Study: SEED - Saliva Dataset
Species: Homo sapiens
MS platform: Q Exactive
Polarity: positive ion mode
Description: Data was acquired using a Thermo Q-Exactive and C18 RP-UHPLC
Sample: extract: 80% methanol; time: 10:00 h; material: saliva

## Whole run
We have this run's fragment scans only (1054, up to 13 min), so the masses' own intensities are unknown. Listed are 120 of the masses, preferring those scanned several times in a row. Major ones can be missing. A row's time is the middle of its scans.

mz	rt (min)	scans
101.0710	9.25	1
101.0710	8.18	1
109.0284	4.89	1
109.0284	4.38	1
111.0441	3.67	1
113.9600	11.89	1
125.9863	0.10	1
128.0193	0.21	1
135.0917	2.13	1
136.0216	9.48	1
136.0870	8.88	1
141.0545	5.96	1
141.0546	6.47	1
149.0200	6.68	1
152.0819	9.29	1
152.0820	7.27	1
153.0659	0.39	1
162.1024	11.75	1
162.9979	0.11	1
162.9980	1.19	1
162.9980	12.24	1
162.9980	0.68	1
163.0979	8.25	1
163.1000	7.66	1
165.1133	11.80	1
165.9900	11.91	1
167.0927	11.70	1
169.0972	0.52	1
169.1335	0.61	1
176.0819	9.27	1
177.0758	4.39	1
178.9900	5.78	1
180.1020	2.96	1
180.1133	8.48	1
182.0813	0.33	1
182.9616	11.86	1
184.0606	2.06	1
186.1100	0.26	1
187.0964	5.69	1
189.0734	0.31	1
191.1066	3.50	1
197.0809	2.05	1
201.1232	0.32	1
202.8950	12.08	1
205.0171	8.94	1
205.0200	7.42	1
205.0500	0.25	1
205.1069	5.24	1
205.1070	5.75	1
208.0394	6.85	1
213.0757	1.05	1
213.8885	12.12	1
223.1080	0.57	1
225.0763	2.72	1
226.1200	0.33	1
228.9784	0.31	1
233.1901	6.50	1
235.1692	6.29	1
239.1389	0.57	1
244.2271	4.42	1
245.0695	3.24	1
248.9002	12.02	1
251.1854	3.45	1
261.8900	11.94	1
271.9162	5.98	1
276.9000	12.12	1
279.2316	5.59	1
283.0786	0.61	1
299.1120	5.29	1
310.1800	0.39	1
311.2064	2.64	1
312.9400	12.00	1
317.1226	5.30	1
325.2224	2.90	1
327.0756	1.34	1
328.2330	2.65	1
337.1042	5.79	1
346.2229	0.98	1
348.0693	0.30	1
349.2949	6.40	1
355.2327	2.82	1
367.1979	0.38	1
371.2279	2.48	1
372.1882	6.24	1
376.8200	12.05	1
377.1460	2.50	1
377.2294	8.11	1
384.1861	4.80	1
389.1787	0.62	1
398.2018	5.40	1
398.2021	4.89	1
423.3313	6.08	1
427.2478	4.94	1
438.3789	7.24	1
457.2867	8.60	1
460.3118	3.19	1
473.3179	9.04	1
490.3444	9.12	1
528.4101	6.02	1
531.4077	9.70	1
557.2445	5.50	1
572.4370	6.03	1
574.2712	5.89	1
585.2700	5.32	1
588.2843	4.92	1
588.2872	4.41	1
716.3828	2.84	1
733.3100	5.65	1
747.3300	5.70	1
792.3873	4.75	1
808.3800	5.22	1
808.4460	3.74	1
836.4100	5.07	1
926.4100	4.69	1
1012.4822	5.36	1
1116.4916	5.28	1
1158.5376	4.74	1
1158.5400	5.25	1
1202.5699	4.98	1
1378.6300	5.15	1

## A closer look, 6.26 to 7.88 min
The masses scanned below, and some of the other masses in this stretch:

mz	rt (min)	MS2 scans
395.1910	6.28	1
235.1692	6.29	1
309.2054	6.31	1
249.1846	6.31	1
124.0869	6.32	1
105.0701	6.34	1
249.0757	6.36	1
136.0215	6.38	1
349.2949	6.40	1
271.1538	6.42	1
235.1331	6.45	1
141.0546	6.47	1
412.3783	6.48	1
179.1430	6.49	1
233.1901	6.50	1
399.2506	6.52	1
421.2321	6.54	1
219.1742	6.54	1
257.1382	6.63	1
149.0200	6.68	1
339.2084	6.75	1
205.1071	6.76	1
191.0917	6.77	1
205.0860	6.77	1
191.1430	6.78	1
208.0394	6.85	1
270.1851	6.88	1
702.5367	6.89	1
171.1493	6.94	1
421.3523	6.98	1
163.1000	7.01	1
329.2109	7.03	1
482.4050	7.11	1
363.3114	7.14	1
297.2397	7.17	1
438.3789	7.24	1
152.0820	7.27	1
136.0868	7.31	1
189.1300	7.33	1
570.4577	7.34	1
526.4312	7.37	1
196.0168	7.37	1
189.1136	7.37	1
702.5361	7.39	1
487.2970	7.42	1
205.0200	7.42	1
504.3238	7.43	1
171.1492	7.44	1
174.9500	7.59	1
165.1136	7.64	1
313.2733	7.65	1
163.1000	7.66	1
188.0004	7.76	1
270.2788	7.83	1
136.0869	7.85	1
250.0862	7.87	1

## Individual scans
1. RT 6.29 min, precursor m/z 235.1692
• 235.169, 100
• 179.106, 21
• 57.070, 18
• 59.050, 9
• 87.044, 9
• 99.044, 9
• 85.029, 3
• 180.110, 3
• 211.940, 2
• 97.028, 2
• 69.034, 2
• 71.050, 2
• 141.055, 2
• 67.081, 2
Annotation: Ion formula C15H23O2+; adduct and structure open.
Annotated peaks: 235.169 C15H23O2+ precursor | 179.106 C11H15O2+ (C4H8 lost) | 99.044 C5H7O2+ | 97.028 C5H5O2+ | 87.044 C4H7O2+ | 85.029 C4H5O2+ | 71.050 C4H7O+ | 69.034 C4H5O+ | 59.050 C3H7O+ | 57.070 C4H9+

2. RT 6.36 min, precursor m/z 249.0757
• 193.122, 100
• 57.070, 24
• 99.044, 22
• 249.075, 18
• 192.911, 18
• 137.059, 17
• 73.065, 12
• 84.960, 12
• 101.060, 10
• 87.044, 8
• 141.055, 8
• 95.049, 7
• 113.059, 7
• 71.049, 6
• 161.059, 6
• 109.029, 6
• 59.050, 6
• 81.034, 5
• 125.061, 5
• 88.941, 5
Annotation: Fragments with one fitting formula: 141.055 C7H9O3+, 113.059 C6H9O2+, 101.060 C5H9O2+, 99.044 C5H7O2+, 95.049 C6H7O+, 87.044 C4H7O2+, 81.034 C5H5O+, 71.049 C4H7O+, 59.050 C3H7O+, 57.070 C4H9+. Formula: undetermined. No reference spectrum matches.

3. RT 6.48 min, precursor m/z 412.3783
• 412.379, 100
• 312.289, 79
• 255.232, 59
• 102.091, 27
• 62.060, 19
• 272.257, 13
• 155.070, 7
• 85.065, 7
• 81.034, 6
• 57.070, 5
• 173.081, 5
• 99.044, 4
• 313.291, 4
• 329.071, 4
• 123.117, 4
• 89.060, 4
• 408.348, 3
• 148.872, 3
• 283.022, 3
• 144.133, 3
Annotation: Ion C25H50NO3+, likely [M+H]+ of C25H49NO3; structure open.
Annotated peaks: 412.379 C25H50NO3+ precursor | 312.289 C19H38NO2+ | 255.232 C16H31O2+ | 155.070 C8H11O3+ | 123.117 C9H15+ | 102.091 C5H12NO+ | 99.044 C5H7O2+ | 85.065 C5H9O+ | 81.034 C5H5O+ | 62.060 C2H8NO+ | 57.070 C4H9+
Ranked candidates for C25H49NO3 [M+H]+: CCCCCCCCCCCCCC(=O)OCCN1C(C)(C)CC(O)CC1(C)C (in silico) (0.18) | other (0.82)

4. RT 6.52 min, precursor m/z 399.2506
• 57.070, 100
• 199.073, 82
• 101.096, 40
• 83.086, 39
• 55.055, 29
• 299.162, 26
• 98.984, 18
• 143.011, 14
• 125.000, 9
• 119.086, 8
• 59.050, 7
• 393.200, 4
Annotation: Best structure, with high confidence: Tri(butoxyethyl)phosphate, CCCCOCCOP(=O)(OCCOCCCC)OCCOCCCC (C18H39O7P, [M+H]+).
Annotated peaks: 299.162 C12H28O6P+ from *OP(=O)(OCCOCCCC)OCCOCCCC | 199.073 C6H16O5P+ | 143.011 C2H8O5P+ | 125.000 C2H6O4P+ | 119.086 C9H11+ | 101.096 C6H13O+ from *CCOCCCC | 98.984 H4O4P+ | 83.086 C6H11+ | 59.050 C3H7O+ | 57.070 C4H9+ from *CCCC | 55.055 C4H7+
Ranked candidates for C18H39O7P [M+H]+: Tri(butoxyethyl)phosphate, CCCCOCCOP(=O)(OCCOCCCC)OCCOCCCC (0.97) | other (0.03)

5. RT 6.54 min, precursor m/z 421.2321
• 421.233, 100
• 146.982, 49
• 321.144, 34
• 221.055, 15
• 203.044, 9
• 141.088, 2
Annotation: Elutes with scan 4, and the two masses fit one molecule, C18H39O7P, as [M+H]+ there and [M+Na]+ here. The ion is then C18H39NaO7P+.
Annotated peaks: 421.233 C18H39NaO7P+ precursor | 321.144 C12H27NaO6P+ | 221.055 C6H15NaO5P+ | 203.044 C6H13NaO4P+ | 146.982 C2H5NaO4P+
Ranked candidates for C18H39O7P [M+Na]+: Tri(butoxyethyl)phosphate, CCCCOCCOP(=O)(OCCOCCCC)OCCOCCCC (0.17) | other (0.83)

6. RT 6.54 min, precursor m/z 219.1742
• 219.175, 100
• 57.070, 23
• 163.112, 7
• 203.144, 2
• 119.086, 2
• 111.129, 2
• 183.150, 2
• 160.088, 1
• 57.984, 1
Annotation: Ion C15H23O+, likely [M+H]+ of C15H22O; structure open.
Annotated peaks: 219.175 C15H23O+ precursor | 203.144 C14H19O+ (CH4 lost) | 163.112 C11H15O+ (C4H8 lost) | 119.086 C9H11+ | 57.070 C4H9+
Ranked candidates for C15H22O [M+H]+: 3,5-Di-tert-butylbenzaldehyde, CC(C)(C)c1cc(C=O)cc(C(C)(C)C)c1 (0.13) | other (0.87)

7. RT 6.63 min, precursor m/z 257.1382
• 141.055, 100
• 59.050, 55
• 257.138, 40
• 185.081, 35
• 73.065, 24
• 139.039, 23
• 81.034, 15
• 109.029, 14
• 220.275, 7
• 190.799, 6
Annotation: Formula C13H20O5 ([M+H]+), rings plus double bonds: 4. No structure assigned.
Annotated peaks: 257.138 C13H21O5+ precursor | 185.081 C9H13O4+ (C4H8O lost) | 141.055 C7H9O3+ | 139.039 C7H7O3+ | 109.029 C6H5O2+ | 81.034 C5H5O+ | 73.065 C4H9O+ | 59.050 C3H7O+

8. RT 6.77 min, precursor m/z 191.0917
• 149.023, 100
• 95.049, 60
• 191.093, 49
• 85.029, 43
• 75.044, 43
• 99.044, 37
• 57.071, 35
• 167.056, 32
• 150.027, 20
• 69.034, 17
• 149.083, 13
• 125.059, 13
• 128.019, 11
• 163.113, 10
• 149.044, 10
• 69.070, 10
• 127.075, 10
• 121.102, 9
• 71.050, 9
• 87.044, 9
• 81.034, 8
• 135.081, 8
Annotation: Ion formula C8H15O5+; adduct and structure open. A better scan would help confirm this.
Annotated peaks: 191.093 C8H15O5+ precursor | 149.044 C5H9O5+ (C3H6 lost) | 127.075 C7H11O2+ (CH2O2 + H2O lost) | 125.059 C7H9O2+ | 99.044 C5H7O2+ (C3H8O3 lost) | 95.049 C6H7O+ | 87.044 C4H7O2+ | 85.029 C4H5O2+ | 81.034 C5H5O+ | 75.044 C3H7O2+ | 71.050 C4H7O+ | 69.070 C5H9+ | 69.034 C4H5O+ | 57.071 C4H9+
Ranked candidates: 2,3-dimethoxy-6,8-dioxabicyclo[3.2.1]octan-4-ol, COC1C2COC(O2)C(O)C1OC as [M+H]+ (0.09) | COCC1OC(O)C(OC)C(O)C1O as [M+H-H2O]+ (0.09) | other (0.82)

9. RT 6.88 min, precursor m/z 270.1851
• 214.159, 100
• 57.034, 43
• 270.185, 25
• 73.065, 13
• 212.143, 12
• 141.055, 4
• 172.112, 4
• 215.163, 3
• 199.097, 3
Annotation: Ion C18H24NO+, likely [M+H]+ of C18H23NO; structure open.
Annotated peaks: 270.185 C18H24NO+ precursor | 214.159 C15H20N+ (C3H4O lost) | 212.143 C15H18N+ (C3H6O lost) | 73.065 C4H9O+ | 57.034 C3H5O+

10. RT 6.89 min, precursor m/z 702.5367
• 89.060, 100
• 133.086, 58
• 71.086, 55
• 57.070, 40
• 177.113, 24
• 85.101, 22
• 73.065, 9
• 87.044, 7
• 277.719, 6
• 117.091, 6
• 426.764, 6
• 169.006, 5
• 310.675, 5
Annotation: Ion C35H76NO12+, likely [M+NH4]+ of C35H72O12; structure open.
Annotated peaks: 177.113 C8H17O4+ | 133.086 C6H13O3+ | 117.091 C6H13O2+ | 89.060 C4H9O2+ | 87.044 C4H7O2+ | 85.101 C6H13+ | 73.065 C4H9O+ | 71.086 C5H11+ | 57.070 C4H9+

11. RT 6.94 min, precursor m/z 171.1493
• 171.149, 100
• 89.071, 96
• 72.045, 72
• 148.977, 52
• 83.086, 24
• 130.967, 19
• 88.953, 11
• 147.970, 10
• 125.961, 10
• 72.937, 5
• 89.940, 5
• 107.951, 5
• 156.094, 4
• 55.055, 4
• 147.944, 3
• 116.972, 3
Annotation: Ion C9H19N2O+, likely [M+H]+ of C9H18N2O; structure open.
Annotated peaks: 171.149 C9H19N2O+ precursor | 89.071 C3H9N2O+ (C6H10 lost) | 83.086 C6H11+ (C3H8N2O lost) | 72.045 C3H6NO+ (C6H13N lost)
Ranked candidates for C9H18N2O [M+H]+: 3-Cyclohexyl-1,1-dimethylurea, CN(C)C(=O)NC1CCCCC1 (0.46) | other (0.54)

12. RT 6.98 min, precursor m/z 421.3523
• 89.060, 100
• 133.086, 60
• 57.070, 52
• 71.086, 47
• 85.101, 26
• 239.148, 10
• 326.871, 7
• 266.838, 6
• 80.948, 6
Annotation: Ion C23H49O6+, likely [M+H]+ of C23H48O6; structure open. Class: Organooxygen compounds.
Annotated peaks: 239.148 C10H23O6+ | 85.101 C6H13+ | 71.086 C5H11+ | 57.070 C4H9+
Ranked candidates for C23H48O6 [M+H]+: 2-[2-[2-[2-(2-tridecoxyethoxy)ethoxy]ethoxy]ethoxy]ethanol, CCCCCCCCCCCCCOCCOCCOCCOCCOCCO (0.48) | other (0.52)

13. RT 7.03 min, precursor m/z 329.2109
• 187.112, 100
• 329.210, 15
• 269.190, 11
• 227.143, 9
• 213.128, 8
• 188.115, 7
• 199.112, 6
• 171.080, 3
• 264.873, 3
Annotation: Ion C21H29O3+, likely [M+H]+ of C21H28O3; structure open. Class: Prenol lipids.
Annotated peaks: 329.210 C21H29O3+ precursor | 269.190 C19H25O+ (C2H4O2 lost) | 227.143 C16H19O+ | 213.128 C15H17O+ | 199.112 C14H15O+ | 187.112 C13H15O+
Ranked candidates for C21H28O3 [M+H]+: methyl 7-oxodehydroabietate, COC(=O)C1(C)CCCC2(C)c3ccc(C(C)C)cc3C(=O)CC12 (0.49) | COC(=O)C1(C)CCCC2(C)c3cc(O)c(C(C)C)cc3C=CC12 (0.14) | C=C(C)c1cc(O)cc2c1CCC1C(C)(C(=O)OC)CCCC21C (0.06) | other (0.31)

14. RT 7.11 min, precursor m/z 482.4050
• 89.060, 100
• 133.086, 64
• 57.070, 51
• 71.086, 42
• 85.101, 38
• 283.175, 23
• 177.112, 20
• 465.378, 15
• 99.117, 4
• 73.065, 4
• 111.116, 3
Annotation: Ion C25H56NO7+, likely [M+NH4]+ of C25H52O7; structure open.
Annotated peaks: 465.378 C25H53O7+ (NH3 lost) | 283.175 C12H27O7+ | 99.117 C7H15+ | 85.101 C6H13+ | 71.086 C5H11+ | 57.070 C4H9+

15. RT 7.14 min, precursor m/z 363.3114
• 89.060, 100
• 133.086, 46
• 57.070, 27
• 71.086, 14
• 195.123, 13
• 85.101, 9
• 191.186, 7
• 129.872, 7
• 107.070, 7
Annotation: Formula C20H42O5, ion [M+H]+. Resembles 3,6,9,12-Tetraoxatetracosan-1-ol (CCCCCCCCCCCCOCCOCCOCCOCCO) but not peak for peak; possibly an isomer. Chain isomers are possible.
Annotated peaks: 195.123 C8H19O5+ | 107.070 C4H11O3+ | 85.101 C6H13+ | 71.086 C5H11+ | 57.070 C4H9+

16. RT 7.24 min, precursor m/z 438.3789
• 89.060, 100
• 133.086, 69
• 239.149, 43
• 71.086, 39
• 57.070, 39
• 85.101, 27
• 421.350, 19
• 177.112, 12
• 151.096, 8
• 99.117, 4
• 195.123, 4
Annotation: Ion C23H52NO6+, likely [M+NH4]+ of C23H48O6; structure open. Class: Organooxygen compounds.
Annotated peaks: 239.149 C10H23O6+ | 151.096 C6H15O4+ | 99.117 C7H15+ | 85.101 C6H13+ | 71.086 C5H11+ | 57.070 C4H9+

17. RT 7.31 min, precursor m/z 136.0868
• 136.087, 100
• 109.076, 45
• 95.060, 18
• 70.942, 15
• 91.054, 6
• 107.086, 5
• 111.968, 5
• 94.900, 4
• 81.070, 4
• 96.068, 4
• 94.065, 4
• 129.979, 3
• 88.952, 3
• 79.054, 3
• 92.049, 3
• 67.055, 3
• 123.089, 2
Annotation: Ion formula C7H10N3+; adduct and structure open.
Annotated peaks: 136.087 C7H10N3+ precursor | 109.076 C6H9N2+ (HCN lost) | 95.060 C5H7N2+ (C2H3N lost) | 94.065 C6H8N+ (CH2N2 lost) | 92.049 C6H6N+ (CH4N2 lost) | 81.070 C6H9+ (CHN3 lost) | 79.054 C6H7+ (CH3N3 lost) | 67.055 C5H7+ (C2H3N3 lost)

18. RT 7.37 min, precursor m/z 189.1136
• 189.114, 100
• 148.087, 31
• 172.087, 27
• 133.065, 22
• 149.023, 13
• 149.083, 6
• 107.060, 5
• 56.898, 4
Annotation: Ion formula C10H13N4+; adduct and structure open.
Annotated peaks: 189.114 C10H13N4+ precursor | 172.087 C10H10N3+ (NH3 lost) | 149.083 C7H9N4+ (C3H4 lost) | 148.087 C8H10N3+ (C2H3N lost) | 133.065 C7H7N3+• | 107.060 C6H7N2+ (C4H6N2 lost)

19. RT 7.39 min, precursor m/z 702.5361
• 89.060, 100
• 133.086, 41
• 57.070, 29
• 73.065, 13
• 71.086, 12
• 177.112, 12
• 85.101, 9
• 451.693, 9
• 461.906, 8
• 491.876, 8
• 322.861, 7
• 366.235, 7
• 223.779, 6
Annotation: Ion C35H76NO12+, likely [M+NH4]+ of C35H72O12; structure open.
Annotated peaks: 177.112 C8H17O4+ | 133.086 C6H13O3+ | 89.060 C4H9O2+ | 85.101 C6H13+ | 73.065 C4H9O+ | 71.086 C5H11+ | 57.070 C4H9+

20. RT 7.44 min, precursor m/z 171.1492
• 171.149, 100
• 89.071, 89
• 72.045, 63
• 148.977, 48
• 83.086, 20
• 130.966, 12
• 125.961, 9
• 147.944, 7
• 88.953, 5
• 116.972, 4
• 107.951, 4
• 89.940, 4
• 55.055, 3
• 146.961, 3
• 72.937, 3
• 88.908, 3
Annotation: Ion C9H19N2O+, likely [M+H]+ of C9H18N2O; structure open.
Annotated peaks: 171.149 C9H19N2O+ precursor | 89.071 C3H9N2O+ (C6H10 lost) | 83.086 C6H11+ (C3H8N2O lost) | 72.045 C3H6NO+ (C6H13N lost)
Ranked candidates for C9H18N2O [M+H]+: 3-Cyclohexyl-1,1-dimethylurea, CN(C)C(=O)NC1CCCCC1 (0.46) | other (0.54)

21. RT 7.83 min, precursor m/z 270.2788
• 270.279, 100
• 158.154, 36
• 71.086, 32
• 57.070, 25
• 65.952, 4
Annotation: Ion C17H36NO+, likely [M+H]+ of C17H35NO; structure open.
Annotated peaks: 270.279 C17H36NO+ precursor | 158.154 C9H20NO+ | 71.086 C5H11+ | 57.070 C4H9+
Ranked candidates for C17H35NO [M+H]+: N,N-bis(2-ethylhexyl)formamide, CCCCC(CC)CN(C=O)CC(CC)CCCC (0.28) | N,N-dioctylformamide, CCCCCCCCN(C=O)CCCCCCCC (0.06) | N-octylnonanamide, CCCCCCCCNC(=O)CCCCCCCC (0.04) | other (0.62)

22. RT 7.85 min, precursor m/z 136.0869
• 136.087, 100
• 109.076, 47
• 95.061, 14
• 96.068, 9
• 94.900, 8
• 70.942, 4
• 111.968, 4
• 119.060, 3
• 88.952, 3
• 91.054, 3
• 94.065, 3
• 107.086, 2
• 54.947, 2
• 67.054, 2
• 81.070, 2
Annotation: Ion formula C7H10N3+; adduct and structure open.
Annotated peaks: 136.087 C7H10N3+ precursor | 119.060 C7H7N2+ (NH3 lost) | 109.076 C6H9N2+ (HCN lost) | 95.061 C5H7N2+ (C2H3N lost) | 94.065 C6H8N+ (CH2N2 lost)

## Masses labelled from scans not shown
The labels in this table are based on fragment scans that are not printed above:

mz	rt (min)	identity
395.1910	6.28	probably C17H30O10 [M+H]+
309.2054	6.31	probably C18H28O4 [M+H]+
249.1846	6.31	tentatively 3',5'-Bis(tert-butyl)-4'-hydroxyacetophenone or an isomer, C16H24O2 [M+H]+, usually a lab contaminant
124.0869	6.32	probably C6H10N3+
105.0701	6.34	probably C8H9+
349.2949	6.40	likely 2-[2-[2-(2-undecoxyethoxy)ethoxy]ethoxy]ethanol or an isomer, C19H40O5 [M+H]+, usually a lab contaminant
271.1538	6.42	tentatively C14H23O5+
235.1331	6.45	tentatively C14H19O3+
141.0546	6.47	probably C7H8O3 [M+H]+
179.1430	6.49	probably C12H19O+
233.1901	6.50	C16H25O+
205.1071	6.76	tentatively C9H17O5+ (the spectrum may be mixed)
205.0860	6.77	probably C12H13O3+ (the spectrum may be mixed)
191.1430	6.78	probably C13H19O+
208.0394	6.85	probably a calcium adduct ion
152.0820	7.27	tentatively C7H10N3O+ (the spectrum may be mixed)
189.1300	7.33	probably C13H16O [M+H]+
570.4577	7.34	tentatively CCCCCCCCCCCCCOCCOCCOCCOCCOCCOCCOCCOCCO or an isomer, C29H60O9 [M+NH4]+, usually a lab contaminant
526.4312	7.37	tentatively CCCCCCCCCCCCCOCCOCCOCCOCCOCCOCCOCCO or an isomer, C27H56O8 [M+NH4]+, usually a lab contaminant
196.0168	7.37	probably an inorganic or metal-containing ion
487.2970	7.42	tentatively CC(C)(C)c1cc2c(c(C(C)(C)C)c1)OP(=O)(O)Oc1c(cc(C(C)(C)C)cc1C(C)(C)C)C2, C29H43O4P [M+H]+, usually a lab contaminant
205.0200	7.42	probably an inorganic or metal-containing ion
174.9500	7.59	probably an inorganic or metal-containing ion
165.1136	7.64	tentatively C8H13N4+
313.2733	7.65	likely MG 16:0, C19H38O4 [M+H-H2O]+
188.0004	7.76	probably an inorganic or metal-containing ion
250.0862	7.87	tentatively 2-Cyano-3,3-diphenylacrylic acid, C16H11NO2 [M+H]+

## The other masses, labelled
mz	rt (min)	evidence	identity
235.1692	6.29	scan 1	C15H23O2+
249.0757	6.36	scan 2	unknown
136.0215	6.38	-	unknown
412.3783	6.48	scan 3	probably C25H49NO3 [M+H]+
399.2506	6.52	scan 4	Tri(butoxyethyl)phosphate, C18H39O7P [M+H]+, usually a lab contaminant
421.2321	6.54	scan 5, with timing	probably [M+Na]+ of the molecule that gives 399.2506 (Tri(butoxyethyl)phosphate), usually a lab contaminant
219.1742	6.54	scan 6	probably C15H22O [M+H]+
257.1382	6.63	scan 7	probably C13H20O5 [M+H]+
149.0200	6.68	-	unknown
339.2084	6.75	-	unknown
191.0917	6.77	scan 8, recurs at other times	probably C8H15O5+ (perhaps background, or a peak's tail)
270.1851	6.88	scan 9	probably C18H23NO [M+H]+
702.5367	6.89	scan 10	probably C35H72O12 [M+NH4]+
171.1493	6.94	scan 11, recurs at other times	probably C9H18N2O [M+H]+ (perhaps background, or a peak's tail)
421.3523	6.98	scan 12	probably C23H48O6 [M+H]+
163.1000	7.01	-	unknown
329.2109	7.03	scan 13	probably C21H28O3 [M+H]+
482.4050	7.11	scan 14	probably C25H52O7 [M+NH4]+
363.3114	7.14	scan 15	tentatively 3,6,9,12-Tetraoxatetracosan-1-ol or an isomer, C20H42O5 [M+H]+, usually a lab contaminant
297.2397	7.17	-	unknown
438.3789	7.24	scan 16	probably C23H48O6 [M+NH4]+
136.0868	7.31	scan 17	C7H10N3+
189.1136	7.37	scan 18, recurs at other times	C10H13N4+ (perhaps background, or a peak's tail)
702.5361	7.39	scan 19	probably C35H72O12 [M+NH4]+
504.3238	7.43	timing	probably [M+NH4]+ of the molecule that gives 487.2970 (C29H43O4P), usually a lab contaminant
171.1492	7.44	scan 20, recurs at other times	probably C9H18N2O [M+H]+ (perhaps background, or a peak's tail)
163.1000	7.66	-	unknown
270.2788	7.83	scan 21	probably C17H35NO [M+H]+
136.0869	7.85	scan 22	C7H10N3+

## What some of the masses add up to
- At 6.52 min, 2 masses probably come from one molecule, Tri(butoxyethyl)phosphate (C18H39O7P), usually a lab contaminant: 399.2506 [M+H]+ and 421.2321 [M+Na]+.
- At 7.42 min, 2 masses probably come from one molecule, tentatively CC(C)(C)c1cc2c(c(C(C)(C)C)c1)OP(=O)(O)Oc1c(cc(C(C)(C)C)cc1C(C)(C)C)C2 (C29H43O4P), usually a lab contaminant: 487.2970 [M+H]+ and 504.3238 [M+NH4]+.